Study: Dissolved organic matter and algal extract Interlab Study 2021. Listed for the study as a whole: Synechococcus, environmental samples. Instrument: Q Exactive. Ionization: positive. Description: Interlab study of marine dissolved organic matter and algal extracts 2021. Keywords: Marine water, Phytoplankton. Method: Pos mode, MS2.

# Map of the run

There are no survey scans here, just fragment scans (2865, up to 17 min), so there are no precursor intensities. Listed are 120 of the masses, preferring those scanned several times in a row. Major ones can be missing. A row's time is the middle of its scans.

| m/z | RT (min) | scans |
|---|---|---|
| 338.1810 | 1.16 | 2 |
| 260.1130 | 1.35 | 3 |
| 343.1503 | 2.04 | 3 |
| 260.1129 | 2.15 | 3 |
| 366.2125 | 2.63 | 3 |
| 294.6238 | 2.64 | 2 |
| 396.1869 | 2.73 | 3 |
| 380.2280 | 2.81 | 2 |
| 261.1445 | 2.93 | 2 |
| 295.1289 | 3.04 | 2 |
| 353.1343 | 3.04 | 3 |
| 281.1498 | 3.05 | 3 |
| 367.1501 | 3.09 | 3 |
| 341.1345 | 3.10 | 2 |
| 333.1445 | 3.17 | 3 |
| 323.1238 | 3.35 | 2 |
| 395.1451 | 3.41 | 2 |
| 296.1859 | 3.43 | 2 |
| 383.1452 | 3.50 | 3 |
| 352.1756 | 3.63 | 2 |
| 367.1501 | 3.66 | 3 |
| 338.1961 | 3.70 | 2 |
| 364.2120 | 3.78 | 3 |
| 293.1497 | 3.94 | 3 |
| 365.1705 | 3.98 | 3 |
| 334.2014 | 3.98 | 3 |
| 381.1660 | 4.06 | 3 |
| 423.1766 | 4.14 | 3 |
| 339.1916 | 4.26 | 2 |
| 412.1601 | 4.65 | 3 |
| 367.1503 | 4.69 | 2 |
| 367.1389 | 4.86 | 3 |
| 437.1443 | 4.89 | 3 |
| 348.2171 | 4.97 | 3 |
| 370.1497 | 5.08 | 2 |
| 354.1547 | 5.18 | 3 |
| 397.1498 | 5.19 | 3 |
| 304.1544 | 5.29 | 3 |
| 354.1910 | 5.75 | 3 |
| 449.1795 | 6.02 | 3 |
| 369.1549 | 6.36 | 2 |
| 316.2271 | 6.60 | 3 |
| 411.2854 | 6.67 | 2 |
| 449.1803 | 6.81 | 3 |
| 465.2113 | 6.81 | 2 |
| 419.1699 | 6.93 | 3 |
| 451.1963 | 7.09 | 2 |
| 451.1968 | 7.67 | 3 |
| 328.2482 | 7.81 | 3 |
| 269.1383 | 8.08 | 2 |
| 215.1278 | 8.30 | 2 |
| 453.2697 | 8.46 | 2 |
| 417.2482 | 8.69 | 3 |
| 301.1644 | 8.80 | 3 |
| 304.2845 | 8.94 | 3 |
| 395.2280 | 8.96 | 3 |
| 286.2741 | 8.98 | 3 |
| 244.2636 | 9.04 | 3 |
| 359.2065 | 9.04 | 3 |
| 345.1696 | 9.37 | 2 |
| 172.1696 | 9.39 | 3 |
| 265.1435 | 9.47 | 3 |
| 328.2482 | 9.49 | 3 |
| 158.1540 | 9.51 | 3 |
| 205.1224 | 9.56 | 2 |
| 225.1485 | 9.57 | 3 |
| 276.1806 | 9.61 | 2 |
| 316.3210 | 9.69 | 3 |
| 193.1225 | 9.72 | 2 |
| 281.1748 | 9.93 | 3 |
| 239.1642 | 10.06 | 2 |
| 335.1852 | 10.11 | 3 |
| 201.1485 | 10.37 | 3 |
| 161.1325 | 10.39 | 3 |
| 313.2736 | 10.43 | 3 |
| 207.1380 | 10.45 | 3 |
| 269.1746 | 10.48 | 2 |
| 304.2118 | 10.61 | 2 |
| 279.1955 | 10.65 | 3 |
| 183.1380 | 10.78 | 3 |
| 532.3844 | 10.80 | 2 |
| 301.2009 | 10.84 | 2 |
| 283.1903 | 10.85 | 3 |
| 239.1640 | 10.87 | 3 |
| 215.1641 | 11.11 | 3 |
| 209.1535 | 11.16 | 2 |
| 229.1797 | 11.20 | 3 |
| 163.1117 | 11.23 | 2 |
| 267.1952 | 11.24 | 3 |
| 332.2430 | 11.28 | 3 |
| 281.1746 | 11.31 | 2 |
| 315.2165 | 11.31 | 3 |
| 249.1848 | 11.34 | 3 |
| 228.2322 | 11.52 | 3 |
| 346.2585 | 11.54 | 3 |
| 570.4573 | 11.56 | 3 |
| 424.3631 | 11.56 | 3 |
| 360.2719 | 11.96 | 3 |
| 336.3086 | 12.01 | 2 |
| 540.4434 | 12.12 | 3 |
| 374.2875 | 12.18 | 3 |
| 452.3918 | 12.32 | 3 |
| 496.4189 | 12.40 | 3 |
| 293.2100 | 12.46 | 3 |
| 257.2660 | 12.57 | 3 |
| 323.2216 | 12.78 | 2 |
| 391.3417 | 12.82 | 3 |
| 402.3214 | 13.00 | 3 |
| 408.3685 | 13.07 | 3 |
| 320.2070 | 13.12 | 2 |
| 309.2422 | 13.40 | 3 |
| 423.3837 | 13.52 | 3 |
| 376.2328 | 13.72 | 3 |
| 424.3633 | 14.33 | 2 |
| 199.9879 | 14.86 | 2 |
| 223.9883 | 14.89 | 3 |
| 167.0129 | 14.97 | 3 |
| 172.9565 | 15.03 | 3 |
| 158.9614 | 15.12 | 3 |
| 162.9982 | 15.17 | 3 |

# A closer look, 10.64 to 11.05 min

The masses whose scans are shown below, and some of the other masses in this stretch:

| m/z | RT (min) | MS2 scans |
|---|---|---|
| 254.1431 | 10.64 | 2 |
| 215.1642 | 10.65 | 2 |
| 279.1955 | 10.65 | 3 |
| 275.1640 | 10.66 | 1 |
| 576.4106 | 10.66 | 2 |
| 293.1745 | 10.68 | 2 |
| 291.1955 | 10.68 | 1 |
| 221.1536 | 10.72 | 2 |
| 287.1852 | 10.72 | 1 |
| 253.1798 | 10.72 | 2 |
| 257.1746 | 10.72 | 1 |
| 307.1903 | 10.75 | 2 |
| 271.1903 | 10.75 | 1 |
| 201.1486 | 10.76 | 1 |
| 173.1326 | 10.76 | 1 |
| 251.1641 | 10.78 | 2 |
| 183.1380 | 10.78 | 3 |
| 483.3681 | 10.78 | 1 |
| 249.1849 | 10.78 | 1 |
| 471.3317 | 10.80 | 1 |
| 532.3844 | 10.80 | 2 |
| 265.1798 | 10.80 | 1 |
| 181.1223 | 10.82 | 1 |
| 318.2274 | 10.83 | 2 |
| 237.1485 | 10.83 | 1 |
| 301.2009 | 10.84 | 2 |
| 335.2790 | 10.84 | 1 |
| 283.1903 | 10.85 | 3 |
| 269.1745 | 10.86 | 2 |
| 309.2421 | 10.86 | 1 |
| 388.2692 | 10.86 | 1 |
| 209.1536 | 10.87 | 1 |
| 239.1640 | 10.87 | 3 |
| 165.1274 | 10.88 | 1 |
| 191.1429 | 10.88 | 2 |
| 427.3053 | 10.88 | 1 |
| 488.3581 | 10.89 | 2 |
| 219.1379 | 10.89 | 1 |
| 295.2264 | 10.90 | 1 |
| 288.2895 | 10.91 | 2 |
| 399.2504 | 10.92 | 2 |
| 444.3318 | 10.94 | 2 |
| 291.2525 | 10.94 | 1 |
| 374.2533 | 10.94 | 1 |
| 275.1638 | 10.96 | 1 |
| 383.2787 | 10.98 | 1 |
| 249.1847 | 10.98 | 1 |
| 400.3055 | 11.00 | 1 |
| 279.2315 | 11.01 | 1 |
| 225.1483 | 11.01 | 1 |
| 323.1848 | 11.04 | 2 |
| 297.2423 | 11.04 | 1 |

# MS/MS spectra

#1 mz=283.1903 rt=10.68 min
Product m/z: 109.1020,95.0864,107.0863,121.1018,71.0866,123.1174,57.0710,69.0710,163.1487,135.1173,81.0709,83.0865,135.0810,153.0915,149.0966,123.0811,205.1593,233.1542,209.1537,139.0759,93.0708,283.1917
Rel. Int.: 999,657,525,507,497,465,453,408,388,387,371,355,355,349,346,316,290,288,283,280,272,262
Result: Composition C16H27O4+; not identified further.
Annotated peaks:
57.0710 C4H9+
69.0710 C5H9+
71.0866 C5H11+
81.0709 C6H9+
83.0865 C6H11+
93.0708 C7H9+
95.0864 C7H11+
107.0863 C8H11+
109.1020 C8H13+
123.1174 C9H15+
135.1173 C10H15+
139.0759 C8H11O2+
149.0966 C10H13O+
153.0915 C9H13O2+
163.1487 C12H19+
205.1593 C14H21O+
233.1542 C15H21O2+
283.1917 C16H27O4+ (precursor)

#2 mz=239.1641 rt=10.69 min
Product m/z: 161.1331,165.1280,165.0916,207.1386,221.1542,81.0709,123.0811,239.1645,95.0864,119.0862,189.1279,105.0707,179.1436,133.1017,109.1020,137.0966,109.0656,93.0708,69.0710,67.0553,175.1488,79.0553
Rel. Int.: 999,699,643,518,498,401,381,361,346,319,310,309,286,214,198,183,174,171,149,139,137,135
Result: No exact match. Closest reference: Methyl jasmonate, CCC=CCC1C(=O)CCC1CC(=O)OC ([M+H]+ 225.1485), shifted by +14.0157 (+CH2). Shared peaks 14, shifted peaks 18. Formula C14H22O3, [M+H]+. Suggests one more CH2 (methylated form or homolog). Treat the relationship as a lead only.
Annotated peaks:
67.0553 C5H7+
69.0710 C5H9+
79.0553 C6H7+
81.0709 C6H9+
93.0708 C7H9+
95.0864 C7H11+
105.0707 C8H9+
109.0656 C7H9O+
109.1020 C8H13+
119.0862 C9H11+
137.0966 C9H13O+
161.1331 C12H17+
165.0916 C10H13O2+
165.1280 C11H17O+
175.1488 C13H19+
179.1436 C12H19O+
189.1279 C13H17O+
207.1386 C13H19O2+
221.1542 C14H21O2+
239.1645 C14H23O3+ (precursor)

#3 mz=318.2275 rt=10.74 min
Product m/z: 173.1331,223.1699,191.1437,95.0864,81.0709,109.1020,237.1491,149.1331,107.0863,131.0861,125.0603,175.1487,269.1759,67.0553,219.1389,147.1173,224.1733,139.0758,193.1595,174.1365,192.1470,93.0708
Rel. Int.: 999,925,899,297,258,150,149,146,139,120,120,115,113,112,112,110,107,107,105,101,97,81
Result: Ion C16H32NO5+, likely [M+NH4]+ of C16H28O5; structure open.
Annotated peaks:
67.0553 C5H7+
81.0709 C6H9+
93.0708 C7H9+
95.0864 C7H11+
107.0863 C8H11+
109.1020 C8H13+
125.0603 C7H9O2+
131.0861 C10H11+
139.0758 C8H11O2+
147.1173 C11H15+
149.1331 C11H17+
173.1331 C13H17+
175.1487 C13H19+
191.1437 C13H19O+
193.1595 C13H21O+
219.1389 C14H19O2+
223.1699 C14H23O2+
269.1759 C15H25O4+

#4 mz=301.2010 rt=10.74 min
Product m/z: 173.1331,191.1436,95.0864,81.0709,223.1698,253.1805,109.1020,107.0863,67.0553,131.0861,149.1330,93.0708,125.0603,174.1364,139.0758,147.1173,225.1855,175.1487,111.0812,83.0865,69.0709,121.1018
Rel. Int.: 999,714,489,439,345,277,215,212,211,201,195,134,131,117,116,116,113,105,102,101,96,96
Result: Elutes with scan 3, and the two masses fit one molecule, C16H28O5, as [M+NH4]+ there and [M+H]+ here. That would make the ion C16H29O5+.
Annotated peaks:
67.0553 C5H7+
69.0709 C5H9+
81.0709 C6H9+
83.0865 C6H11+
93.0708 C7H9+
95.0864 C7H11+
107.0863 C8H11+
109.1020 C8H13+
111.0812 C7H11O+
125.0603 C7H9O2+
131.0861 C10H11+
139.0758 C8H11O2+
147.1173 C11H15+
149.1330 C11H17+
173.1331 C13H17+
175.1487 C13H19+
191.1436 C13H19O+
223.1698 C14H23O2+
225.1855 C14H25O2+

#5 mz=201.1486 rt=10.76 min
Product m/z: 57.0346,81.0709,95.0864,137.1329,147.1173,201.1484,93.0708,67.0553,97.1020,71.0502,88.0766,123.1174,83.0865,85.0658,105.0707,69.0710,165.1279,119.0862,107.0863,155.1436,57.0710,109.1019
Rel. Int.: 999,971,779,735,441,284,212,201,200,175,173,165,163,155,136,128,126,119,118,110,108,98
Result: Ion C11H21O3+, likely [M+H]+ of C11H20O3; structure open.
Annotated peaks:
57.0346 C3H5O+
57.0710 C4H9+
67.0553 C5H7+
69.0710 C5H9+
71.0502 C4H7O+
81.0709 C6H9+
83.0865 C6H11+
85.0658 C5H9O+
93.0708 C7H9+
95.0864 C7H11+
97.1020 C7H13+
105.0707 C8H9+
107.0863 C8H11+
109.1019 C8H13+
119.0862 C9H11+
123.1174 C9H15+
137.1329 C10H17+
147.1173 C11H15+
155.1436 C10H19O+
165.1279 C11H17O+
201.1484 C11H21O3+ (precursor)

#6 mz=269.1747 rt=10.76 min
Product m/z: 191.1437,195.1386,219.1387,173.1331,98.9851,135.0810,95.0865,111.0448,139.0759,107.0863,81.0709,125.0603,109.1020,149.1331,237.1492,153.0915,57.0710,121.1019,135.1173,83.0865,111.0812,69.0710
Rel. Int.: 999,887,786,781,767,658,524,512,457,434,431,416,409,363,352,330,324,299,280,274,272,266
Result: Composition C15H25O4+; not identified further.
Annotated peaks:
57.0710 C4H9+
69.0710 C5H9+
81.0709 C6H9+
83.0865 C6H11+
95.0865 C7H11+
107.0863 C8H11+
109.1020 C8H13+
111.0448 C6H7O2+
111.0812 C7H11O+
125.0603 C7H9O2+
135.1173 C10H15+
139.0759 C8H11O2+
149.1331 C11H17+
153.0915 C9H13O2+
173.1331 C13H17+
191.1437 C13H19O+
195.1386 C12H19O2+
219.1387 C14H19O2+
237.1492 C14H21O3+

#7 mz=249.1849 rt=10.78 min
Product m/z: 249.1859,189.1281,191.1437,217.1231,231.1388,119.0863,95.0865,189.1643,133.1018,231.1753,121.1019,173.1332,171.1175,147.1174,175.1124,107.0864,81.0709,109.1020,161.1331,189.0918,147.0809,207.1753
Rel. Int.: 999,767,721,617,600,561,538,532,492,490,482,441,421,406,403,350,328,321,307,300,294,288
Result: Composition C16H25O2+; not identified further.
Annotated peaks:
81.0709 C6H9+
95.0865 C7H11+
107.0864 C8H11+
109.1020 C8H13+
119.0863 C9H11+
147.0809 C10H11O+
147.1174 C11H15+
161.1331 C12H17+
171.1175 C13H15+
173.1332 C13H17+
175.1124 C12H15O+
189.1281 C13H17O+
189.1643 C14H21+
191.1437 C13H19O+
207.1753 C14H23O+
231.1753 C16H23O+
249.1859 C16H25O2+ (precursor)

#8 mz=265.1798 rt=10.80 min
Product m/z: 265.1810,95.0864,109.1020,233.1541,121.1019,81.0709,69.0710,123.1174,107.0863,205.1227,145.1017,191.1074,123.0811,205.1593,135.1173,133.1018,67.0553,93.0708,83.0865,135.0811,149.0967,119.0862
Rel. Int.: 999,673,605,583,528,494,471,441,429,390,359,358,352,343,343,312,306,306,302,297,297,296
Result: Composition C16H25O3+; not identified further.
Annotated peaks:
67.0553 C5H7+
69.0710 C5H9+
81.0709 C6H9+
83.0865 C6H11+
93.0708 C7H9+
95.0864 C7H11+
107.0863 C8H11+
109.1020 C8H13+
119.0862 C9H11+
123.1174 C9H15+
135.1173 C10H15+
149.0967 C10H13O+
191.1074 C12H15O2+
205.1227 C13H17O2+
205.1593 C14H21O+
265.1810 C16H25O3+ (precursor)

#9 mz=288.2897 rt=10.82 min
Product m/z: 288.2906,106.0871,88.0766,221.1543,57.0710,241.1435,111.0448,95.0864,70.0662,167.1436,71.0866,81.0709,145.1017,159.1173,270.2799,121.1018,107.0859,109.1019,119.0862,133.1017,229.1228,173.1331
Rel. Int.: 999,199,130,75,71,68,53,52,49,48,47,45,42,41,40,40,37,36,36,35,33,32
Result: Composition C17H38NO2+; not identified further.
Annotated peaks:
57.0710 C4H9+
71.0866 C5H11+
81.0709 C6H9+
95.0864 C7H11+
107.0859 C8H11+
109.1019 C8H13+
270.2799 C17H36NO+
288.2906 C17H38NO2+ (precursor)

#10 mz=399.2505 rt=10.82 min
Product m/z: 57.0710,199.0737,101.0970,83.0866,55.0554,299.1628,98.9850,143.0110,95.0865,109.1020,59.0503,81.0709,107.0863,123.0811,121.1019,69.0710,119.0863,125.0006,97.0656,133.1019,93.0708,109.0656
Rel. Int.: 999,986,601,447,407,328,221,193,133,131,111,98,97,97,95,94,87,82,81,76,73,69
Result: Best structure, with high confidence: Tri(butoxyethyl)phosphate, CCCCOCCOP(=O)(OCCOCCCC)OCCOCCCC (C18H39O7P, [M+H]+). Class: Organic phosphoric acids and derivatives.
Annotated peaks:
55.0554 C4H7+
57.0710 C4H9+ (*CCCC)
59.0503 C3H7O+
69.0710 C5H9+
81.0709 C6H9+
83.0866 C6H11+
93.0708 C7H9+
95.0865 C7H11+
97.0656 C6H9O+
98.9850 H4O4P+
101.0970 C6H13O+ (*CCOCCCC)
107.0863 C8H11+
109.0656 C7H9O+
109.1020 C8H13+
119.0863 C9H11+
125.0006 C2H6O4P+
143.0110 C2H8O5P+
199.0737 C6H16O5P+
299.1628 C12H28O6P+ (*OP(=O)(OCCOCCCC)OCCOCCCC)
Candidates for C18H39O7P [M+H]+, with the chance of each:
93% Tri(butoxyethyl)phosphate, CCCCOCCOP(=O)(OCCOCCCC)OCCOCCCC
7% something else

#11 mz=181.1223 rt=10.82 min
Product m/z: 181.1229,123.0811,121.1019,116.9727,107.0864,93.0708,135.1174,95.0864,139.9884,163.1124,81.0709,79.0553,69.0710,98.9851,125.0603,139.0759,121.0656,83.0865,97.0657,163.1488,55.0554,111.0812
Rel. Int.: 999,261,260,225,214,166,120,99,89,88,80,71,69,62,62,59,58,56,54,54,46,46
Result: Composition C11H17O2+; not identified further.
Annotated peaks:
55.0554 C4H7+
69.0710 C5H9+
79.0553 C6H7+
81.0709 C6H9+
83.0865 C6H11+
93.0708 C7H9+
95.0864 C7H11+
97.0657 C6H9O+
107.0864 C8H11+
111.0812 C7H11O+
121.0656 C8H9O+
125.0603 C7H9O2+
135.1174 C10H15+
139.0759 C8H11O2+
163.1124 C11H15O+
181.1229 C11H17O2+ (precursor)

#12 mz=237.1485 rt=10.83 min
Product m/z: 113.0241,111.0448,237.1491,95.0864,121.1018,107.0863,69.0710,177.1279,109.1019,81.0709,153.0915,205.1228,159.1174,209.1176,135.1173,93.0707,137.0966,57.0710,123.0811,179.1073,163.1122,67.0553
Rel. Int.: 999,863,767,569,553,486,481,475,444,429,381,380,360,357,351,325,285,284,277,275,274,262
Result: Composition C14H21O3+; not identified further.
Annotated peaks:
57.0710 C4H9+
67.0553 C5H7+
69.0710 C5H9+
81.0709 C6H9+
93.0707 C7H9+
95.0864 C7H11+
107.0863 C8H11+
109.1019 C8H13+
111.0448 C6H7O2+
113.0241 C5H5O3+
135.1173 C10H15+
137.0966 C9H13O+
153.0915 C9H13O2+
159.1174 C12H15+
163.1122 C11H15O+
177.1279 C12H17O+
179.1073 C11H15O2+
205.1228 C13H17O2+
209.1176 C12H17O3+
237.1491 C14H21O3+ (precursor)

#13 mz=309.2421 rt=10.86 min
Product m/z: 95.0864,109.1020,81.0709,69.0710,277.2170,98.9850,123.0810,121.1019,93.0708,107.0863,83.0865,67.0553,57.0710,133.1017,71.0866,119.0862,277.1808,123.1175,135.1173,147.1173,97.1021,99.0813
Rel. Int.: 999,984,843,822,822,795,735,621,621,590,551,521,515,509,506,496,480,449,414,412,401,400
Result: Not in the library, but it fragments like FA 18:3;O offset by +14.0157 = +CH2. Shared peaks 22, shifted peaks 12. Ion C19H33O3+, neutral C19H32O3. The link is tentative.
Annotated peaks:
57.0710 C4H9+
67.0553 C5H7+
69.0710 C5H9+
71.0866 C5H11+
81.0709 C6H9+
83.0865 C6H11+
93.0708 C7H9+
95.0864 C7H11+
97.1021 C7H13+
99.0813 C6H11O+
107.0863 C8H11+
109.1020 C8H13+
119.0862 C9H11+
123.1175 C9H15+
135.1173 C10H15+
147.1173 C11H15+
277.2170 C18H29O2+

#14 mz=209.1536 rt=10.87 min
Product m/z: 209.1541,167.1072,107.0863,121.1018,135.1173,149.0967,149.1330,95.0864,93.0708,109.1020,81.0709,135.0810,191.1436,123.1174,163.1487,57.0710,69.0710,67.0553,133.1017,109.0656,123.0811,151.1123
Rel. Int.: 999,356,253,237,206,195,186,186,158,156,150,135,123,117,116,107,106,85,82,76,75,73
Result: Composition C13H21O2+; not identified further.
Annotated peaks:
57.0710 C4H9+
67.0553 C5H7+
69.0710 C5H9+
81.0709 C6H9+
93.0708 C7H9+
95.0864 C7H11+
107.0863 C8H11+
109.0656 C7H9O+
109.1020 C8H13+
123.1174 C9H15+
135.1173 C10H15+
149.0967 C10H13O+
149.1330 C11H17+
151.1123 C10H15O+
163.1487 C12H19+
167.1072 C10H15O2+
191.1436 C13H19O+
209.1541 C13H21O2+ (precursor)

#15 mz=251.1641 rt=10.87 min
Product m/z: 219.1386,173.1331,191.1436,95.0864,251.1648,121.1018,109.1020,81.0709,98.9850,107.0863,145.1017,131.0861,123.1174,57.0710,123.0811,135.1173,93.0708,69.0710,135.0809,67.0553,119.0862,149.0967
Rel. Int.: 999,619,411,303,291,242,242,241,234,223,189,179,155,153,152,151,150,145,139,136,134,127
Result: Ion C15H23O3+, likely [M+H]+ of C15H22O3; structure open.
Annotated peaks:
57.0710 C4H9+
67.0553 C5H7+
69.0710 C5H9+
81.0709 C6H9+
93.0708 C7H9+
95.0864 C7H11+
107.0863 C8H11+
109.1020 C8H13+
119.0862 C9H11+
123.1174 C9H15+
131.0861 C10H11+
135.1173 C10H15+
149.0967 C10H13O+
173.1331 C13H17+
191.1436 C13H19O+
219.1386 C14H19O2+
251.1648 C15H23O3+ (precursor)

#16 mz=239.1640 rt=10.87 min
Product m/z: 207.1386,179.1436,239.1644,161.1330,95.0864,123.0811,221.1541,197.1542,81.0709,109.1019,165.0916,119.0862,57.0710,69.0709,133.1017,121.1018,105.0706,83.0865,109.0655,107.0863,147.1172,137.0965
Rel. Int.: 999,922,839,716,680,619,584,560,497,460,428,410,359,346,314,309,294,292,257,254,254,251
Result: Composition C14H23O3+; not identified further.
Annotated peaks:
57.0710 C4H9+
69.0709 C5H9+
81.0709 C6H9+
83.0865 C6H11+
95.0864 C7H11+
105.0706 C8H9+
107.0863 C8H11+
109.0655 C7H9O+
109.1019 C8H13+
119.0862 C9H11+
137.0965 C9H13O+
147.1172 C11H15+
161.1330 C12H17+
165.0916 C10H13O2+
179.1436 C12H19O+
197.1542 C12H21O2+
207.1386 C13H19O2+
239.1644 C14H23O3+ (precursor)

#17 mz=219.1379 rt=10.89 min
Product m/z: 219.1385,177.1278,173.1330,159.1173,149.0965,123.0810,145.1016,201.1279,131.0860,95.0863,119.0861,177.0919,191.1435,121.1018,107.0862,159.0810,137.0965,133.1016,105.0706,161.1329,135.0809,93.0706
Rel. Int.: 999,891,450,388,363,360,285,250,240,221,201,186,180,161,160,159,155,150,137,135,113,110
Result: Composition C14H19O2+; not identified further.
Annotated peaks:
93.0706 C7H9+
95.0863 C7H11+
105.0706 C8H9+
107.0862 C8H11+
119.0861 C9H11+
131.0860 C10H11+
137.0965 C9H13O+
149.0965 C10H13O+
159.0810 C11H11O+
159.1173 C12H15+
161.1329 C12H17+
173.1330 C13H17+
177.0919 C11H13O2+
177.1278 C12H17O+
191.1435 C13H19O+
201.1279 C14H17O+
219.1385 C14H19O2+ (precursor)

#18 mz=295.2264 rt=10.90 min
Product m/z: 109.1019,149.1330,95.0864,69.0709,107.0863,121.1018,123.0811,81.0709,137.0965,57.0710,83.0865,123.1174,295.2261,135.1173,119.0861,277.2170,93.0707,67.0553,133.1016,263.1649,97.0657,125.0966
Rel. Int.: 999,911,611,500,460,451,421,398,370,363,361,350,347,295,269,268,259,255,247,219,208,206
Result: Composition C18H31O3+; not identified further.
Annotated peaks:
57.0710 C4H9+
67.0553 C5H7+
69.0709 C5H9+
81.0709 C6H9+
83.0865 C6H11+
93.0707 C7H9+
95.0864 C7H11+
97.0657 C6H9O+
107.0863 C8H11+
109.1019 C8H13+
119.0861 C9H11+
123.1174 C9H15+
125.0966 C8H13O+
135.1173 C10H15+
137.0965 C9H13O+
149.1330 C11H17+
295.2261 C18H31O3+ (precursor)

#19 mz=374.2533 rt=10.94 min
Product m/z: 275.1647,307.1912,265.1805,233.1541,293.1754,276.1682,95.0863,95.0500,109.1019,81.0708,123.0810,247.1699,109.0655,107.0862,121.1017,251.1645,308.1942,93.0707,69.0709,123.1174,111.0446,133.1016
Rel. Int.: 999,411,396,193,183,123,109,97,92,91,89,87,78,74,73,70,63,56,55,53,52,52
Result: Ion C19H36NO6+, likely [M+NH4]+ of C19H32O6; structure open.

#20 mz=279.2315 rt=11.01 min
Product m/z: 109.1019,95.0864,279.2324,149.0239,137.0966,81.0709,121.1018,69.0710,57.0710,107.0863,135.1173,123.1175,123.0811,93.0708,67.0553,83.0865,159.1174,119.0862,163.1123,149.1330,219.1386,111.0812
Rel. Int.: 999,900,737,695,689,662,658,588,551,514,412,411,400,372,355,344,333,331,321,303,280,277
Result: Composition C18H31O2+; not identified further.
Annotated peaks:
57.0710 C4H9+
67.0553 C5H7+
69.0710 C5H9+
81.0709 C6H9+
83.0865 C6H11+
93.0708 C7H9+
95.0864 C7H11+
107.0863 C8H11+
109.1019 C8H13+
111.0812 C7H11O+
119.0862 C9H11+
123.1175 C9H15+
135.1173 C10H15+
137.0966 C9H13O+
149.1330 C11H17+
163.1123 C11H15O+
279.2324 C18H31O2+ (precursor)

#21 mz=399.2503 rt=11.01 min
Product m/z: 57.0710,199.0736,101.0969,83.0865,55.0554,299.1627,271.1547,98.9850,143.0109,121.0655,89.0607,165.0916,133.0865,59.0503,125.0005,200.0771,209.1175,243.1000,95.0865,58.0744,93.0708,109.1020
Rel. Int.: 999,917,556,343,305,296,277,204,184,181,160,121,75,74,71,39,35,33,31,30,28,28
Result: Best structure, with high confidence: Tri(butoxyethyl)phosphate, CCCCOCCOP(=O)(OCCOCCCC)OCCOCCCC (C18H39O7P, [M+H]+). Class: Organic phosphoric acids and derivatives.
Annotated peaks:
55.0554 C4H7+
57.0710 C4H9+ (*CCCC)
59.0503 C3H7O+
83.0865 C6H11+
89.0607 C4H9O2+
98.9850 H4O4P+
101.0969 C6H13O+ (*CCOCCCC)
121.0655 C8H9O+
125.0005 C2H6O4P+
143.0109 C2H8O5P+
165.0916 C10H13O2+
199.0736 C6H16O5P+
Candidates for C18H39O7P [M+H]+, with the chance of each:
94% Tri(butoxyethyl)phosphate, CCCCOCCOP(=O)(OCCOCCCC)OCCOCCCC
6% something else

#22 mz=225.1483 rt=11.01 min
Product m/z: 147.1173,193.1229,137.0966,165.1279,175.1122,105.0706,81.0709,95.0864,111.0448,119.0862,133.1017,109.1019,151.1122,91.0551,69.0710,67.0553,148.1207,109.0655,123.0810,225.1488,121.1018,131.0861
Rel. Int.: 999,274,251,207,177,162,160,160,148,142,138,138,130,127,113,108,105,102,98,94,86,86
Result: Composition C13H21O3+; not identified further.
Annotated peaks:
67.0553 C5H7+
69.0710 C5H9+
81.0709 C6H9+
91.0551 C7H7+
95.0864 C7H11+
105.0706 C8H9+
109.0655 C7H9O+
109.1019 C8H13+
111.0448 C6H7O2+
119.0862 C9H11+
131.0861 C10H11+
137.0966 C9H13O+
147.1173 C11H15+
151.1122 C10H15O+
165.1279 C11H17O+
175.1122 C12H15O+
193.1229 C12H17O2+
225.1488 C13H21O3+ (precursor)
Candidates for C13H20O3 [M+H]+, with the chance of each:
19% Methyl jasmonate, CCC=CCC1C(=O)CCC1CC(=O)OC
81% something else

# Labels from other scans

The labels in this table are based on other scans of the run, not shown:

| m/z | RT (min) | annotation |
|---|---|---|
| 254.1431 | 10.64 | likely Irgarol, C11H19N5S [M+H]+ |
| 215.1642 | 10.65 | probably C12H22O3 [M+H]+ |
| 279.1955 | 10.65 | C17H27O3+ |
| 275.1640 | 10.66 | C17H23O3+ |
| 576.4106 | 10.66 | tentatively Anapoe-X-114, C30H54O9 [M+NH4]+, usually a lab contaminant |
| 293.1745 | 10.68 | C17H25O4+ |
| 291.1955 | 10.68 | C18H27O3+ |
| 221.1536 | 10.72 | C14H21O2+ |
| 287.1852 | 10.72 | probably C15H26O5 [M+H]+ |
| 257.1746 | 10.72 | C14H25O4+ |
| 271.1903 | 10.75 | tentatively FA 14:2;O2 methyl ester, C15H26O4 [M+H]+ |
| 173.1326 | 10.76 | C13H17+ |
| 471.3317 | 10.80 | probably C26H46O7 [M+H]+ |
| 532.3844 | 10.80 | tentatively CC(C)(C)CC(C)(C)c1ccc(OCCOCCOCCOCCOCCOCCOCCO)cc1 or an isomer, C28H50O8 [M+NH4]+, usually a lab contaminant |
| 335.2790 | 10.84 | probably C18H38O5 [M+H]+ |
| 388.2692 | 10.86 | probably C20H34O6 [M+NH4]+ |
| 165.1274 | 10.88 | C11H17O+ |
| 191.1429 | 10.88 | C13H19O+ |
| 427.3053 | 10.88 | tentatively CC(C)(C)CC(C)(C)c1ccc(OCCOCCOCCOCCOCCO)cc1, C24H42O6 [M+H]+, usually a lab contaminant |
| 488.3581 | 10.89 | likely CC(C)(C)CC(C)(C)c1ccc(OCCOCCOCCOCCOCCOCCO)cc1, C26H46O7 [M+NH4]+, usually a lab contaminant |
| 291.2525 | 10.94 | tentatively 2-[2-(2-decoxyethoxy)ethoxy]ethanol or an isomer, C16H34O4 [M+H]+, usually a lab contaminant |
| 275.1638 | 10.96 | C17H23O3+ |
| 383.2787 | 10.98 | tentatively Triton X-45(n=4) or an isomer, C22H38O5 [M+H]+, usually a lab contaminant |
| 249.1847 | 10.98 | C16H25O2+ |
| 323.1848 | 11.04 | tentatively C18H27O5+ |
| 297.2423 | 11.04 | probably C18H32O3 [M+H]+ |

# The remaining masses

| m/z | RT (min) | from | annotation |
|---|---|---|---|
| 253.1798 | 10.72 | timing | probably [M+H-H2O]+ of the molecule that gives 271.1903 (tentatively FA 14:2;O2 methyl ester) |
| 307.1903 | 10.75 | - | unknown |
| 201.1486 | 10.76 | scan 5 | probably C11H20O3 [M+H]+ |
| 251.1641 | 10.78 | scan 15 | probably C15H22O3 [M+H]+ |
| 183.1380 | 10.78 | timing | probably [M+H-H2O]+ of the molecule that gives 201.1486 (C11H20O3) |
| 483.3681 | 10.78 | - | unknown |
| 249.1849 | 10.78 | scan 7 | C16H25O2+ |
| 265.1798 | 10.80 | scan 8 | C16H25O3+ |
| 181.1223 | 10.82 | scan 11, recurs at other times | C11H17O2+ (perhaps background, or a peak's tail) |
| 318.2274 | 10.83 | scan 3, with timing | probably [M+NH4]+ of the molecule that gives 301.2009 (C16H28O5) |
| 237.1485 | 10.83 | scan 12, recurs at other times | C14H21O3+ (perhaps background, or a peak's tail) |
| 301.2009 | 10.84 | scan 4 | probably C16H28O5 [M+H]+ |
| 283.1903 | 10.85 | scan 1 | C16H27O4+ |
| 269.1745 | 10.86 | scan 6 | C15H25O4+ |
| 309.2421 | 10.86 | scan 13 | C19H33O3+ |
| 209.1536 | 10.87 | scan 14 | C13H21O2+ |
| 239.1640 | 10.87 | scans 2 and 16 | probably C14H22O3 [M+H]+ |
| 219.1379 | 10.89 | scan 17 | C14H19O2+ |
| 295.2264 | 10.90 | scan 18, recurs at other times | C18H31O3+ (perhaps background, or a peak's tail) |
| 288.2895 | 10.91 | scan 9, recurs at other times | C17H38NO2+ (perhaps background, or a peak's tail) |
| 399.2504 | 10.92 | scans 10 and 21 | Tri(butoxyethyl)phosphate, C18H39O7P [M+H]+, usually a lab contaminant |
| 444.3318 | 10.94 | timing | probably [M+NH4]+ of the molecule that gives 427.3053 (tentatively CC(C)(C)CC(C)(C)c1ccc(OCCOCCOCCOCCOCCO)cc1), usually a lab contaminant |
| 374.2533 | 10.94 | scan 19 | probably C19H32O6 [M+NH4]+ |
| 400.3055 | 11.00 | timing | probably [M+NH4]+ of the molecule that gives 383.2787 (tentatively Triton X-45(n=4) or an isomer), usually a lab contaminant |
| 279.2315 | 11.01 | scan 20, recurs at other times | C18H31O2+ (perhaps background, or a peak's tail) |
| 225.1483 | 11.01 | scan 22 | C13H21O3+ |

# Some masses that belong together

- At 10.75 min, 2 masses probably come from one molecule, tentatively FA 14:2;O2 methyl ester (C15H26O4): 271.1903 [M+H]+ and 253.1798 [M+H-H2O]+.
- At 10.76 min, 2 masses probably come from one molecule, C11H20O3: 201.1486 [M+H]+ and 183.1380 [M+H-H2O]+.
- At 10.84 min, 2 masses probably come from one molecule, C16H28O5: 301.2009 [M+H]+ and 318.2274 [M+NH4]+.
- At 10.88 min, 2 masses probably come from one molecule, tentatively CC(C)(C)CC(C)(C)c1ccc(OCCOCCOCCOCCOCCO)cc1 (C24H42O6), usually a lab contaminant: 427.3053 [M+H]+ and 444.3318 [M+NH4]+.
- At 10.98 min, 2 masses probably come from one molecule, tentatively Triton X-45(n=4) or an isomer (C22H38O5), usually a lab contaminant: 383.2787 [M+H]+ and 400.3055 [M+NH4]+.